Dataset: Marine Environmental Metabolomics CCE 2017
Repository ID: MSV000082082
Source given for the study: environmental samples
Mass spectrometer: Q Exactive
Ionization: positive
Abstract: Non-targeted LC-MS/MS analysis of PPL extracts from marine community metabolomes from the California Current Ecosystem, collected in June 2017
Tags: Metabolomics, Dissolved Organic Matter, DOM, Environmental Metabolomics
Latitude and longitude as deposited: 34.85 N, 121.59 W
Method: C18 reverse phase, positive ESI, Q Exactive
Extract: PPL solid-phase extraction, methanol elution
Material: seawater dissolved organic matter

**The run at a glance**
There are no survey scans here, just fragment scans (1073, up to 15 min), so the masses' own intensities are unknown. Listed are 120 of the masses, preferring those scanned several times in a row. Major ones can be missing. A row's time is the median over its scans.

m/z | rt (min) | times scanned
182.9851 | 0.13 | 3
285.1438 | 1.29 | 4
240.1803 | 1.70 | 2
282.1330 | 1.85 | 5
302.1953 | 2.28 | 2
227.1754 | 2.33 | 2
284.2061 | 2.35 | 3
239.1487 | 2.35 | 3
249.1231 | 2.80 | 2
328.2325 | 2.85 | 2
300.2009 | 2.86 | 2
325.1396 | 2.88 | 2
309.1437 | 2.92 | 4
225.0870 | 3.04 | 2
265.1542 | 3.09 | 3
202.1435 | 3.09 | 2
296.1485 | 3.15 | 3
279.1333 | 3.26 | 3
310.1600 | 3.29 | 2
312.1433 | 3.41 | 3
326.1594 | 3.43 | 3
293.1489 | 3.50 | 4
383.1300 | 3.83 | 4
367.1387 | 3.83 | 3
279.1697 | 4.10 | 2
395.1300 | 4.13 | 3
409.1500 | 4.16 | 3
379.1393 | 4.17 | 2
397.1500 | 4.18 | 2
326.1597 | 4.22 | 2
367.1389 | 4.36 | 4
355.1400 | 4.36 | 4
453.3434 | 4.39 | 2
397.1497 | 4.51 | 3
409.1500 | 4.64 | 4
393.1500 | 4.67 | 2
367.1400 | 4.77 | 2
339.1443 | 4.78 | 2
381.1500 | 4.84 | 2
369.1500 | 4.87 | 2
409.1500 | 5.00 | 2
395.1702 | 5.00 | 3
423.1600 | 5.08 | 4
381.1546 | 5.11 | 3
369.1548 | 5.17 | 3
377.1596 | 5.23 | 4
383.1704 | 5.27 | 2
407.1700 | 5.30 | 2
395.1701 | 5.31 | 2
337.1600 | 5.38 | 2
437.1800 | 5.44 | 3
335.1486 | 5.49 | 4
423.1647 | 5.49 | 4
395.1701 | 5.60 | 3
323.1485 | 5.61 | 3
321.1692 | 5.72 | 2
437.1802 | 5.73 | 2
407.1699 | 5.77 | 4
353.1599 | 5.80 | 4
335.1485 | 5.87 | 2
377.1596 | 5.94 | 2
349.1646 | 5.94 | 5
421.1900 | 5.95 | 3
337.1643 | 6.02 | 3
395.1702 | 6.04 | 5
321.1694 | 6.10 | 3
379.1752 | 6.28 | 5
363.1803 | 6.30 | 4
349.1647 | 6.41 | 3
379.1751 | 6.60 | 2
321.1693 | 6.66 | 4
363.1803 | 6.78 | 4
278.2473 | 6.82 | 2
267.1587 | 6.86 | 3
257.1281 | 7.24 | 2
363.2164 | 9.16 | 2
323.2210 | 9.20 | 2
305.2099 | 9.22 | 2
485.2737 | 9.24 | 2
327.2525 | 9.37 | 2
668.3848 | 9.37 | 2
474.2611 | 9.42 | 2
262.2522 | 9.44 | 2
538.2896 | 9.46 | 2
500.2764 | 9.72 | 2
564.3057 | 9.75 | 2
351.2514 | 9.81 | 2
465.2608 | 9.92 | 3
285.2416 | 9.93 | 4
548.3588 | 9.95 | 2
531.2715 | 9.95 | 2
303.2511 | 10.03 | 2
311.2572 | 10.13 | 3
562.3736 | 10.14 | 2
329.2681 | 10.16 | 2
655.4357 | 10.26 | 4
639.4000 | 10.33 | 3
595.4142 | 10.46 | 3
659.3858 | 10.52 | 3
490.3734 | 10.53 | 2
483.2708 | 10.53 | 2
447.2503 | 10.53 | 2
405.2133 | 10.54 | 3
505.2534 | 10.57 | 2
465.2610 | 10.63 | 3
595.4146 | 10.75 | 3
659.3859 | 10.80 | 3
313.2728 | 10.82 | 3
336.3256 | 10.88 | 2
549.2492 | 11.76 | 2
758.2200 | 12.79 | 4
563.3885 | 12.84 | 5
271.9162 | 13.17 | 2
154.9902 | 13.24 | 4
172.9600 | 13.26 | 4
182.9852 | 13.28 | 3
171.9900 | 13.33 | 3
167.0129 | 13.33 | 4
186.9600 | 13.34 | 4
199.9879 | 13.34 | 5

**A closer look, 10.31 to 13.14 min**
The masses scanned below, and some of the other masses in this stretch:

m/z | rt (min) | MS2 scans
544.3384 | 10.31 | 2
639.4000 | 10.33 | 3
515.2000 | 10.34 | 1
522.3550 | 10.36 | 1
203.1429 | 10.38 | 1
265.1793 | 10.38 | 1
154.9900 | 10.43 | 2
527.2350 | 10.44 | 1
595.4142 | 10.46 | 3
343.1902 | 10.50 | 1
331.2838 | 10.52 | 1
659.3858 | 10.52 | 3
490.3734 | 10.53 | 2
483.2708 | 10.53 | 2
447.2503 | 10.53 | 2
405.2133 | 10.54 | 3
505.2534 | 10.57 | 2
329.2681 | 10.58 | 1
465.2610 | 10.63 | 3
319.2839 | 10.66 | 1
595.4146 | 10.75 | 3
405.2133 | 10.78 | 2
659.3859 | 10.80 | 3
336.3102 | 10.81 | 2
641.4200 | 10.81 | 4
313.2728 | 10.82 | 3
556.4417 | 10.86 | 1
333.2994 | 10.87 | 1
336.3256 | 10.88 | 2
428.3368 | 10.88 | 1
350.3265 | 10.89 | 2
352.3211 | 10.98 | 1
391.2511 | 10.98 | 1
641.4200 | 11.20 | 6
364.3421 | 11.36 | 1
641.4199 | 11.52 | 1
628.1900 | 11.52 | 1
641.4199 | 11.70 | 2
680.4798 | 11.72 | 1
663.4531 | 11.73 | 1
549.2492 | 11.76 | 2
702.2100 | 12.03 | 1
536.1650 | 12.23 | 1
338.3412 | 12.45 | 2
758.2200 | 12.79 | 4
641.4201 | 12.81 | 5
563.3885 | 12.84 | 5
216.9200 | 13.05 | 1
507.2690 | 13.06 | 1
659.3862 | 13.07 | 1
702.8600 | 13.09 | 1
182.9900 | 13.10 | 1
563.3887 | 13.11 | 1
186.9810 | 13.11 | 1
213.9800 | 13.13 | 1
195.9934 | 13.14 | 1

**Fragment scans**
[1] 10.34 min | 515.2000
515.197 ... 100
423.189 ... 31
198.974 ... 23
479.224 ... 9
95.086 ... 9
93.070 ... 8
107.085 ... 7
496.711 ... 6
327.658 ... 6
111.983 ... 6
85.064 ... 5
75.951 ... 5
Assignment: Mass differences fit HCl to 479.224. Low-mass fragments fit 107.085 C8H11+, 95.086 C7H11+, 93.070 C7H9+. Formula: undetermined. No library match.

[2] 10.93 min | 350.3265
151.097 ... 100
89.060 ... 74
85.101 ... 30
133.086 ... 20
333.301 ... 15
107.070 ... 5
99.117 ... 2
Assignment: [M+NH4]+ of C19H40O4; a weak lead is 2-[2-(2-tridecoxyethoxy)ethoxy]ethanol, CCCCCCCCCCCCCOCCOCCOCCO or something close to it.
Peak formulas, by exact mass: 333.301 = C19H41O4+ (loss of NH3); 151.097 = C6H15O4+ (loss of C13H29N); 107.070 = C4H11O3+; 85.101 = C6H13+

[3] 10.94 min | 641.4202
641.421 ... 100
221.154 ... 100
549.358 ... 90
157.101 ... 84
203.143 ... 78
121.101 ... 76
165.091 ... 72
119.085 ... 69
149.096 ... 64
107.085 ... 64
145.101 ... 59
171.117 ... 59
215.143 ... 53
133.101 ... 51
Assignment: Composition C42H57O5+; not identified further. Class: Prenol lipids.
Peak formulas, by exact mass: 641.421 = C42H57O5+ precursor; 549.358 = C35H49O5+ (loss of C7H8); 221.154 = C14H21O2+; 215.143 = C15H19O+; 203.143 = C14H19O+; 171.117 = C13H15+; 165.091 = C10H13O2+; 157.101 = C12H13+; 149.096 = C10H13O+; 133.101 = C10H13+; 121.101 = C9H13+; 119.085 = C9H11+; 107.085 = C8H11+
Possible structures for C42H58O6 [M+H-H2O]+ (probability): 23% Fucoxanthin, CC(=O)OC1CC(C)(C)C(=C=CC(C)=CC=CC(C)=CC=CC=C(C)C=CC=C(C)C(=O)CC23OC2(C)CC(O)CC3(C)C)C(C)(O)C1; 77% something else

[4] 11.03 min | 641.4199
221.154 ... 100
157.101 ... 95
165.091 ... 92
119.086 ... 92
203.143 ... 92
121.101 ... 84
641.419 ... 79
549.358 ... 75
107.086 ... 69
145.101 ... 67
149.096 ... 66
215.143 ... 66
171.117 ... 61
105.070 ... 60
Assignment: Tentative composition C42H57O5+. A better scan would help confirm this.
Peak formulas, by exact mass: 641.419 = C42H57O5+ precursor; 549.358 = C35H49O5+ (loss of C7H8); 221.154 = C14H21O2+; 215.143 = C15H19O+; 203.143 = C14H19O+; 171.117 = C13H15+; 165.091 = C10H13O2+; 157.101 = C12H13+; 149.096 = C10H13O+; 121.101 = C9H13+; 119.086 = C9H11+; 107.086 = C8H11+; 105.070 = C8H9+
Possible structures for C42H58O6 [M+H-H2O]+ (probability): 18% Fucoxanthin, CC(=O)OC1CC(C)(C)C(=C=CC(C)=CC=CC(C)=CC=CC=C(C)C=CC=C(C)C(=O)CC23OC2(C)CC(O)CC3(C)C)C(C)(O)C1; 82% something else

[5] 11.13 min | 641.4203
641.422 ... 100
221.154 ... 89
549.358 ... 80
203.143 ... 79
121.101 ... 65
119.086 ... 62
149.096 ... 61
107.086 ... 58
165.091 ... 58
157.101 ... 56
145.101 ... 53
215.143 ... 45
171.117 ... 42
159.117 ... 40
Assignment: Composition C42H57O5+; not identified further. Class: Prenol lipids.
Peak formulas, by exact mass: 641.422 = C42H57O5+ precursor; 549.358 = C35H49O5+ (loss of C7H8); 221.154 = C14H21O2+; 215.143 = C15H19O+; 203.143 = C14H19O+; 171.117 = C13H15+; 165.091 = C10H13O2+; 159.117 = C12H15+; 157.101 = C12H13+; 149.096 = C10H13O+; 121.101 = C9H13+; 119.086 = C9H11+; 107.086 = C8H11+
Possible structures for C42H58O6 [M+H-H2O]+ (probability): 23% Fucoxanthin, CC(=O)OC1CC(C)(C)C(=C=CC(C)=CC=CC(C)=CC=CC=C(C)C=CC=C(C)C(=O)CC23OC2(C)CC(O)CC3(C)C)C(C)(O)C1; 77% something else

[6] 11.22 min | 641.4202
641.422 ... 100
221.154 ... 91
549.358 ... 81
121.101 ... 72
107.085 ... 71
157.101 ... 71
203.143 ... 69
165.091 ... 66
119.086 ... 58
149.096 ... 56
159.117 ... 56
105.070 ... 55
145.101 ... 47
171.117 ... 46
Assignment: Composition C42H57O5+; not identified further.
Peak formulas, by exact mass: 641.422 = C42H57O5+ precursor; 549.358 = C35H49O5+ (loss of C7H8); 221.154 = C14H21O2+; 203.143 = C14H19O+; 171.117 = C13H15+; 165.091 = C10H13O2+; 159.117 = C12H15+; 157.101 = C12H13+; 149.096 = C10H13O+; 121.101 = C9H13+; 119.086 = C9H11+; 107.085 = C8H11+; 105.070 = C8H9+
Possible structures for C42H58O6 [M+H-H2O]+ (probability): 23% Fucoxanthin, CC(=O)OC1CC(C)(C)C(=C=CC(C)=CC=CC(C)=CC=CC=C(C)C=CC=C(C)C(=O)CC23OC2(C)CC(O)CC3(C)C)C(C)(O)C1; 77% something else

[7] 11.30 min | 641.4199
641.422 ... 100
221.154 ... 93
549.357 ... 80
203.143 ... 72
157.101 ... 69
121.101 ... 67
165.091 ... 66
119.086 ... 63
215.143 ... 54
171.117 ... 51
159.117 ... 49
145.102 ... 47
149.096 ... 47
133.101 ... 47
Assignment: Composition C42H57O5+; not identified further.
Peak formulas, by exact mass: 641.422 = C42H57O5+ precursor; 549.357 = C35H49O5+ (loss of C7H8); 221.154 = C14H21O2+; 215.143 = C15H19O+; 203.143 = C14H19O+; 171.117 = C13H15+; 165.091 = C10H13O2+; 159.117 = C12H15+; 157.101 = C12H13+; 149.096 = C10H13O+; 133.101 = C10H13+; 121.101 = C9H13+; 119.086 = C9H11+
Possible structures for C42H58O6 [M+H-H2O]+ (probability): 23% Fucoxanthin, CC(=O)OC1CC(C)(C)C(=C=CC(C)=CC=CC(C)=CC=CC=C(C)C=CC=C(C)C(=O)CC23OC2(C)CC(O)CC3(C)C)C(C)(O)C1; 77% something else

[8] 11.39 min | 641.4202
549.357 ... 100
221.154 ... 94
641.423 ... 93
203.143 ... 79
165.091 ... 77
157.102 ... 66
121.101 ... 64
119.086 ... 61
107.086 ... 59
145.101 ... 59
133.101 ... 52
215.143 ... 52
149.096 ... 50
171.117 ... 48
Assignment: Composition C42H57O5+; not identified further. Class: Prenol lipids.
Peak formulas, by exact mass: 641.423 = C42H57O5+ precursor; 549.357 = C35H49O5+ (loss of C7H8); 221.154 = C14H21O2+; 215.143 = C15H19O+; 203.143 = C14H19O+; 171.117 = C13H15+; 165.091 = C10H13O2+; 157.102 = C12H13+; 149.096 = C10H13O+; 133.101 = C10H13+; 121.101 = C9H13+; 119.086 = C9H11+; 107.086 = C8H11+
Possible structures for C42H58O6 [M+H-H2O]+ (probability): 23% Fucoxanthin, CC(=O)OC1CC(C)(C)C(=C=CC(C)=CC=CC(C)=CC=CC=C(C)C=CC=C(C)C(=O)CC23OC2(C)CC(O)CC3(C)C)C(C)(O)C1; 77% something else

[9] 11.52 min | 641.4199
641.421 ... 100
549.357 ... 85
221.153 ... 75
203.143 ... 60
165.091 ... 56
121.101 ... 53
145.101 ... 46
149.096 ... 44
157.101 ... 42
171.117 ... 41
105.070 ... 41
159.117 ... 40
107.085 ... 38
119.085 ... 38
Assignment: Composition C42H57O5+; not identified further.
Peak formulas, by exact mass: 641.421 = C42H57O5+ precursor; 549.357 = C35H49O5+ (loss of C7H8); 221.153 = C14H21O2+; 203.143 = C14H19O+; 171.117 = C13H15+; 165.091 = C10H13O2+; 159.117 = C12H15+; 157.101 = C12H13+; 149.096 = C10H13O+; 121.101 = C9H13+; 119.085 = C9H11+; 107.085 = C8H11+; 105.070 = C8H9+
Possible structures for C42H58O6 [M+H-H2O]+ (probability): 23% Fucoxanthin, CC(=O)OC1CC(C)(C)C(=C=CC(C)=CC=CC(C)=CC=CC=C(C)C=CC=C(C)C(=O)CC23OC2(C)CC(O)CC3(C)C)C(C)(O)C1; 77% something else

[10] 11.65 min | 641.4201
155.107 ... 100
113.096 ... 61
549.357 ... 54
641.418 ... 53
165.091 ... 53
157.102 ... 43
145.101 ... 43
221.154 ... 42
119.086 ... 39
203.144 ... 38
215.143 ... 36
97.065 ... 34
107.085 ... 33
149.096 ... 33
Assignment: Likely formula C42H56O5 ([M+H]+, ion C42H57O5+).
Peak formulas, by exact mass: 641.418 = C42H57O5+ precursor; 549.357 = C35H49O5+ (loss of C7H8); 221.154 = C14H21O2+; 215.143 = C15H19O+; 203.144 = C14H19O+; 165.091 = C10H13O2+; 157.102 = C12H13+; 155.107 = C9H15O2+; 149.096 = C10H13O+; 119.086 = C9H11+; 113.096 = C7H13O+; 107.085 = C8H11+; 97.065 = C6H9O+

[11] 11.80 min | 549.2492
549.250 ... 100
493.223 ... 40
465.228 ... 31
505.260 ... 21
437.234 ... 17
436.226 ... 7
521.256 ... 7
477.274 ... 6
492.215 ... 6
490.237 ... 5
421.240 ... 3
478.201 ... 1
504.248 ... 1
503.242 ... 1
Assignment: Mass differences fit CO to 521.256, CO2 to 505.260. Tentative formulas, best first: C33H33N4O4+, score 0.35. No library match.

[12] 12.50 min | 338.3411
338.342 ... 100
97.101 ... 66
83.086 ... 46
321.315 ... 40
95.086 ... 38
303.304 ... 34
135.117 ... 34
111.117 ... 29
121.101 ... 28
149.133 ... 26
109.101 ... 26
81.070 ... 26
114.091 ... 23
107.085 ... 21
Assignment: Likely formula C22H43NO ([M+H]+, ion C22H44NO+). Class: Fatty Acyls.
Peak formulas, by exact mass: 338.342 = C22H44NO+ precursor; 321.315 = C22H41O+ (loss of NH3); 303.304 = C22H39+ (loss of H2O + NH3); 149.133 = C11H17+; 135.117 = C10H15+; 121.101 = C9H13+; 114.091 = C6H12NO+; 111.117 = C8H15+; 109.101 = C8H13+; 107.085 = C8H11+; 97.101 = C7H13+; 95.086 = C7H11+; 83.086 = C6H11+; 81.070 = C6H9+

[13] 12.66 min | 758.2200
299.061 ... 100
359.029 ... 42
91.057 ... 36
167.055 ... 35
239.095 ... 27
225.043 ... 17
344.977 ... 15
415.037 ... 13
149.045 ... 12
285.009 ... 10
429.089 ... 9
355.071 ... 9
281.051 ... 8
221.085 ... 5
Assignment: Reads as siloxane background ion.

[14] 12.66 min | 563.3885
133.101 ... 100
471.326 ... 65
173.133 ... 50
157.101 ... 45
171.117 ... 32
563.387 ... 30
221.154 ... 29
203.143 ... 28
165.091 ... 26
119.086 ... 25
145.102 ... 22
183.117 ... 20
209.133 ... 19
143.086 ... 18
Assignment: Likely formula C40H50O2 ([M+H]+, ion C40H51O2+). Class: Prenol lipids.
Peak formulas, by exact mass: 563.387 = C40H51O2+ precursor; 471.326 = C33H43O2+ (loss of C7H8); 221.154 = C14H21O2+; 209.133 = C16H17+; 203.143 = C14H19O+; 183.117 = C14H15+; 173.133 = C13H17+; 171.117 = C13H15+; 165.091 = C10H13O2+; 157.101 = C12H13+; 143.086 = C11H11+; 133.101 = C10H13+; 119.086 = C9H11+

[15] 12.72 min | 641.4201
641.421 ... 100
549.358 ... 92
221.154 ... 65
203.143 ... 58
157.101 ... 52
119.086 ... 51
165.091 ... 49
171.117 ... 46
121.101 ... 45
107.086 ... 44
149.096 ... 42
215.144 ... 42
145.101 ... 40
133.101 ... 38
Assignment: Composition C42H57O5+; not identified further. Class: Prenol lipids.
Peak formulas, by exact mass: 641.421 = C42H57O5+ precursor; 549.358 = C35H49O5+ (loss of C7H8); 221.154 = C14H21O2+; 215.144 = C15H19O+; 203.143 = C14H19O+; 171.117 = C13H15+; 165.091 = C10H13O2+; 157.101 = C12H13+; 149.096 = C10H13O+; 133.101 = C10H13+; 121.101 = C9H13+; 119.086 = C9H11+; 107.086 = C8H11+
Possible structures for C42H58O6 [M+H-H2O]+ (probability): 23% Fucoxanthin, CC(=O)OC1CC(C)(C)C(=C=CC(C)=CC=CC(C)=CC=CC=C(C)C=CC=C(C)C(=O)CC23OC2(C)CC(O)CC3(C)C)C(C)(O)C1; 77% something else

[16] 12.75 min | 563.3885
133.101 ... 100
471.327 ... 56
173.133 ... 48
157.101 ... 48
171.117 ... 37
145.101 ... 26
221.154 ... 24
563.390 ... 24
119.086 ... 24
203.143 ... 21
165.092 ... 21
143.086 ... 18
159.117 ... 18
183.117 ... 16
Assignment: Likely formula C40H50O2 ([M+H]+, ion C40H51O2+). Class: Prenol lipids.
Peak formulas, by exact mass: 563.390 = C40H51O2+ precursor; 471.327 = C33H43O2+ (loss of C7H8); 221.154 = C14H21O2+; 203.143 = C14H19O+; 183.117 = C14H15+; 173.133 = C13H17+; 171.117 = C13H15+; 165.092 = C10H13O2+; 159.117 = C12H15+; 157.101 = C12H13+; 143.086 = C11H11+; 133.101 = C10H13+; 119.086 = C9H11+

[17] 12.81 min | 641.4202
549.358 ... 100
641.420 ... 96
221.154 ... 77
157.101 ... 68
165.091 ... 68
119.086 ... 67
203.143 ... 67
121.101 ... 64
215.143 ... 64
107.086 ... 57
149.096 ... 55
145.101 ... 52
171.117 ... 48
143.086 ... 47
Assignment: Composition C42H57O5+; not identified further. Class: Prenol lipids.
Peak formulas, by exact mass: 641.420 = C42H57O5+ precursor; 549.358 = C35H49O5+ (loss of C7H8); 221.154 = C14H21O2+; 215.143 = C15H19O+; 203.143 = C14H19O+; 171.117 = C13H15+; 165.091 = C10H13O2+; 157.101 = C12H13+; 149.096 = C10H13O+; 143.086 = C11H11+; 121.101 = C9H13+; 119.086 = C9H11+; 107.086 = C8H11+
Possible structures for C42H58O6 [M+H-H2O]+ (probability): 23% Fucoxanthin, CC(=O)OC1CC(C)(C)C(=C=CC(C)=CC=CC(C)=CC=CC=C(C)C=CC=C(C)C(=O)CC23OC2(C)CC(O)CC3(C)C)C(C)(O)C1; 77% something else

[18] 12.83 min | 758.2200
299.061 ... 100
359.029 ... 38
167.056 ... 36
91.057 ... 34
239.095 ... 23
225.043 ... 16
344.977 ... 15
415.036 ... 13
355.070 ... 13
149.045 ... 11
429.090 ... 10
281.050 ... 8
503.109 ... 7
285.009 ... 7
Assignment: Reads as siloxane background ion.

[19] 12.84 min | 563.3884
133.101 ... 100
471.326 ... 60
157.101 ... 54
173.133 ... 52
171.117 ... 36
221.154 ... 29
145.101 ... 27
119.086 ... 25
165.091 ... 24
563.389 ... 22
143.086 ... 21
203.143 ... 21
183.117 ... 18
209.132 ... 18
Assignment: Likely formula C40H50O2 ([M+H]+, ion C40H51O2+). Class: Prenol lipids.
Peak formulas, by exact mass: 563.389 = C40H51O2+ precursor; 471.326 = C33H43O2+ (loss of C7H8); 221.154 = C14H21O2+; 209.132 = C16H17+; 203.143 = C14H19O+; 183.117 = C14H15+; 173.133 = C13H17+; 171.117 = C13H15+; 165.091 = C10H13O2+; 157.101 = C12H13+; 143.086 = C11H11+; 133.101 = C10H13+; 119.086 = C9H11+

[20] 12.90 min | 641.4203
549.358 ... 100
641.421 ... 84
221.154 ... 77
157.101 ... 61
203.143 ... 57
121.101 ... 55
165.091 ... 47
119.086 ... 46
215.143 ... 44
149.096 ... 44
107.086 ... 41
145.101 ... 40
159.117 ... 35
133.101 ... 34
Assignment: Composition C42H57O5+; not identified further. Class: Prenol lipids.
Peak formulas, by exact mass: 641.421 = C42H57O5+ precursor; 549.358 = C35H49O5+ (loss of C7H8); 221.154 = C14H21O2+; 215.143 = C15H19O+; 203.143 = C14H19O+; 165.091 = C10H13O2+; 159.117 = C12H15+; 157.101 = C12H13+; 149.096 = C10H13O+; 133.101 = C10H13+; 121.101 = C9H13+; 119.086 = C9H11+; 107.086 = C8H11+
Possible structures for C42H58O6 [M+H-H2O]+ (probability): 23% Fucoxanthin, CC(=O)OC1CC(C)(C)C(=C=CC(C)=CC=CC(C)=CC=CC=C(C)C=CC=C(C)C(=O)CC23OC2(C)CC(O)CC3(C)C)C(C)(O)C1; 77% something else

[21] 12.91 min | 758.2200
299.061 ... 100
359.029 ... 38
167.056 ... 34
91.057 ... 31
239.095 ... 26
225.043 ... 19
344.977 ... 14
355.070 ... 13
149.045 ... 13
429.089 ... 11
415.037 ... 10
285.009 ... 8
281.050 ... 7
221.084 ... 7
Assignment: Reads as siloxane background ion.

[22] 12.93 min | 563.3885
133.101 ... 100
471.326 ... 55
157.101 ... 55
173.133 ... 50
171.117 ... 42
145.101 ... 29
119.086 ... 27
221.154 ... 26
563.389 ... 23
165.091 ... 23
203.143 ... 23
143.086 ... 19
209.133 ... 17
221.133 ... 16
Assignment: Likely formula C40H50O2 ([M+H]+, ion C40H51O2+). Class: Prenol lipids.
Peak formulas, by exact mass: 563.389 = C40H51O2+ precursor; 471.326 = C33H43O2+ (loss of C7H8); 221.154 = C14H21O2+; 221.133 = C17H17+; 209.133 = C16H17+; 203.143 = C14H19O+; 173.133 = C13H17+; 171.117 = C13H15+; 165.091 = C10H13O2+; 157.101 = C12H13+; 143.086 = C11H11+; 133.101 = C10H13+; 119.086 = C9H11+

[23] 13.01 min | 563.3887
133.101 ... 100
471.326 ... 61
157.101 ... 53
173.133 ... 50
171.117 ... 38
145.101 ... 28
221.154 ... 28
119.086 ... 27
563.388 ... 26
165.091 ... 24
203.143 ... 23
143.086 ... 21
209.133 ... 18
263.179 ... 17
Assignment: Likely formula C40H50O2 ([M+H]+, ion C40H51O2+).
Peak formulas, by exact mass: 563.388 = C40H51O2+ precursor; 471.326 = C33H43O2+ (loss of C7H8); 263.179 = C20H23+; 221.154 = C14H21O2+; 209.133 = C16H17+; 203.143 = C14H19O+; 173.133 = C13H17+; 171.117 = C13H15+; 165.091 = C10H13O2+; 157.101 = C12H13+; 143.086 = C11H11+; 133.101 = C10H13+; 119.086 = C9H11+

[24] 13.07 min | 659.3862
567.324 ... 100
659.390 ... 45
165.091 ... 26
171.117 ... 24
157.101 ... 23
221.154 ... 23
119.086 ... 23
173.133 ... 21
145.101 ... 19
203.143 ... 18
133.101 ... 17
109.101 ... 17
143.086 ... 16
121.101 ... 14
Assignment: Low-mass fragments fit 173.133 C13H17+, 171.117 C13H15+, 157.101 C12H13+, 143.086 C11H11+, 133.101 C10H13+, 121.101 C9H13+, 119.086 C9H11+, 109.101 C8H13+. Tentative formulas, best first: C41H56O5P+, score 0.13. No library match.

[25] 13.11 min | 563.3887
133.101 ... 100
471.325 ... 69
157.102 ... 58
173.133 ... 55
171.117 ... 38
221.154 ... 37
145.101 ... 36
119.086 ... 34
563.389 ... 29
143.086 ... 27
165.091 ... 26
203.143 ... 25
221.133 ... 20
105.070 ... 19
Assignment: Likely formula C40H50O2 ([M+H]+, ion C40H51O2+). Class: Prenol lipids.
Peak formulas, by exact mass: 563.389 = C40H51O2+ precursor; 471.325 = C33H43O2+ (loss of C7H8); 221.154 = C14H21O2+; 221.133 = C17H17+; 203.143 = C14H19O+; 173.133 = C13H17+; 171.117 = C13H15+; 165.091 = C10H13O2+; 157.102 = C12H13+; 143.086 = C11H11+; 133.101 = C10H13+; 119.086 = C9H11+; 105.070 = C8H9+

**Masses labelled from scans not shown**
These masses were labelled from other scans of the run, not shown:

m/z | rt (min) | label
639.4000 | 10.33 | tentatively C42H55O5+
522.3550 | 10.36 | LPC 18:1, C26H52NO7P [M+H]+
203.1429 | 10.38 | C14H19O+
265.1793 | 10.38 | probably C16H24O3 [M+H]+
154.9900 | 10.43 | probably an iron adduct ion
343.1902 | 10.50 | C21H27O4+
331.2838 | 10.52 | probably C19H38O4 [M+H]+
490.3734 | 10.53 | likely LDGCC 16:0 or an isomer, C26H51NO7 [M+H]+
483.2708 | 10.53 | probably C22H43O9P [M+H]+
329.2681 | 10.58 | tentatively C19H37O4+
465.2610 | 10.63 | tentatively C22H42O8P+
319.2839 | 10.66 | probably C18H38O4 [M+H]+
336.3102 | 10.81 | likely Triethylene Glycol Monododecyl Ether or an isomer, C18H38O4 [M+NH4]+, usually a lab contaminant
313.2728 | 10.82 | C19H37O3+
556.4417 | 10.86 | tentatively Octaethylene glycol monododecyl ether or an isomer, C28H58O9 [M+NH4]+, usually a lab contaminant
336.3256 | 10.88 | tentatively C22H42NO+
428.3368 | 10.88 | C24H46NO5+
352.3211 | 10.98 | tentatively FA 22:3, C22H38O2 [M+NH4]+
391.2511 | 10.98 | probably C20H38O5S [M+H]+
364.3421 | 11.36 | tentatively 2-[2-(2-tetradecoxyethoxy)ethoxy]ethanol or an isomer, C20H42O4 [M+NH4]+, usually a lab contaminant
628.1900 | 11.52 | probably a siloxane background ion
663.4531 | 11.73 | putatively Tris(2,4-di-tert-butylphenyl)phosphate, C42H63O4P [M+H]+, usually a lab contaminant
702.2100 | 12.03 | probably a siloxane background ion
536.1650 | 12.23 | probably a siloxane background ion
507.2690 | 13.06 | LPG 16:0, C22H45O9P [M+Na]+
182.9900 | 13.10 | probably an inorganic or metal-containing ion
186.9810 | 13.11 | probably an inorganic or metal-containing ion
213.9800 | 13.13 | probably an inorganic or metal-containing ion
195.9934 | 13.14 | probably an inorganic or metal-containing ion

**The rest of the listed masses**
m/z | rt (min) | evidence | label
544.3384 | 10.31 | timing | probably [M+Na]+ of the molecule that gives 522.3550 (LPC 18:1)
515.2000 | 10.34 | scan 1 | unlabelled
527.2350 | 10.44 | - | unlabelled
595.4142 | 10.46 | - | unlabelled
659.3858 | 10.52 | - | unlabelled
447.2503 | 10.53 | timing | probably [M+H-2H2O]+ of the molecule that gives 483.2708 (C22H43O9P)
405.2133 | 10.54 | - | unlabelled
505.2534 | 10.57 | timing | probably [M+Na]+ of the molecule that gives 483.2708 (C22H43O9P)
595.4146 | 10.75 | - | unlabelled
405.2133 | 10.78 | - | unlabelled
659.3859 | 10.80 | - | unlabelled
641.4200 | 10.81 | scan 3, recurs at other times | C42H57O5+ (perhaps background, or a peak's tail)
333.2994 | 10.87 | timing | probably [M+H]+ of the molecule that gives 350.3265 (tentatively 2-[2-(2-tridecoxyethoxy)ethoxy]ethanol or an isomer), usually a lab contaminant
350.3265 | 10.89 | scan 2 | tentatively 2-[2-(2-tridecoxyethoxy)ethoxy]ethanol or an isomer, C19H40O4 [M+NH4]+, usually a lab contaminant
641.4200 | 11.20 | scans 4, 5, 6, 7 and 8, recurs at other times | tentatively C42H57O5+ (perhaps background, or a peak's tail)
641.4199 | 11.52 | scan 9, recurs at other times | C42H57O5+ (perhaps background, or a peak's tail)
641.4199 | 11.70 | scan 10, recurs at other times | probably C42H56O5 [M+H]+ (perhaps background, or a peak's tail)
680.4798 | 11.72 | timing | probably [M+NH4]+ of the molecule that gives 663.4531 (putatively Tris(2,4-di-tert-butylphenyl)phosphate), usually a lab contaminant
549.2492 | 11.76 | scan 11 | unlabelled
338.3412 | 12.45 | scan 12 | probably C22H43NO [M+H]+
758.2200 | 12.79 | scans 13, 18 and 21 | probably a siloxane background ion
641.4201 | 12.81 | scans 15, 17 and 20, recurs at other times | C42H57O5+ (perhaps background, or a peak's tail)
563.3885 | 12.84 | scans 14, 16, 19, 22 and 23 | probably C40H50O2 [M+H]+
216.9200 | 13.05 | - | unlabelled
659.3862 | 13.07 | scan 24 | unlabelled
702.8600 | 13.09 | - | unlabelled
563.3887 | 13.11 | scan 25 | probably C40H50O2 [M+H]+

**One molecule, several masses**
- At 10.36 min, 2 masses probably come from one molecule, LPC 18:1 (C26H52NO7P): 522.3550 [M+H]+ and 544.3384 [M+Na]+.
- At 10.53 min, 3 masses probably come from one molecule, C22H43O9P: 483.2708 [M+H]+, 505.2534 [M+Na]+ and 447.2503 [M+H-2H2O]+.
- At 10.89 min, 2 masses probably come from one molecule, tentatively 2-[2-(2-tridecoxyethoxy)ethoxy]ethanol or an isomer (C19H40O4), usually a lab contaminant: 350.3265 [M+NH4]+ and 333.2994 [M+H]+.
- At 11.73 min, 2 masses probably come from one molecule, putatively Tris(2,4-di-tert-butylphenyl)phosphate (C42H63O4P), usually a lab contaminant: 663.4531 [M+H]+ and 680.4798 [M+NH4]+.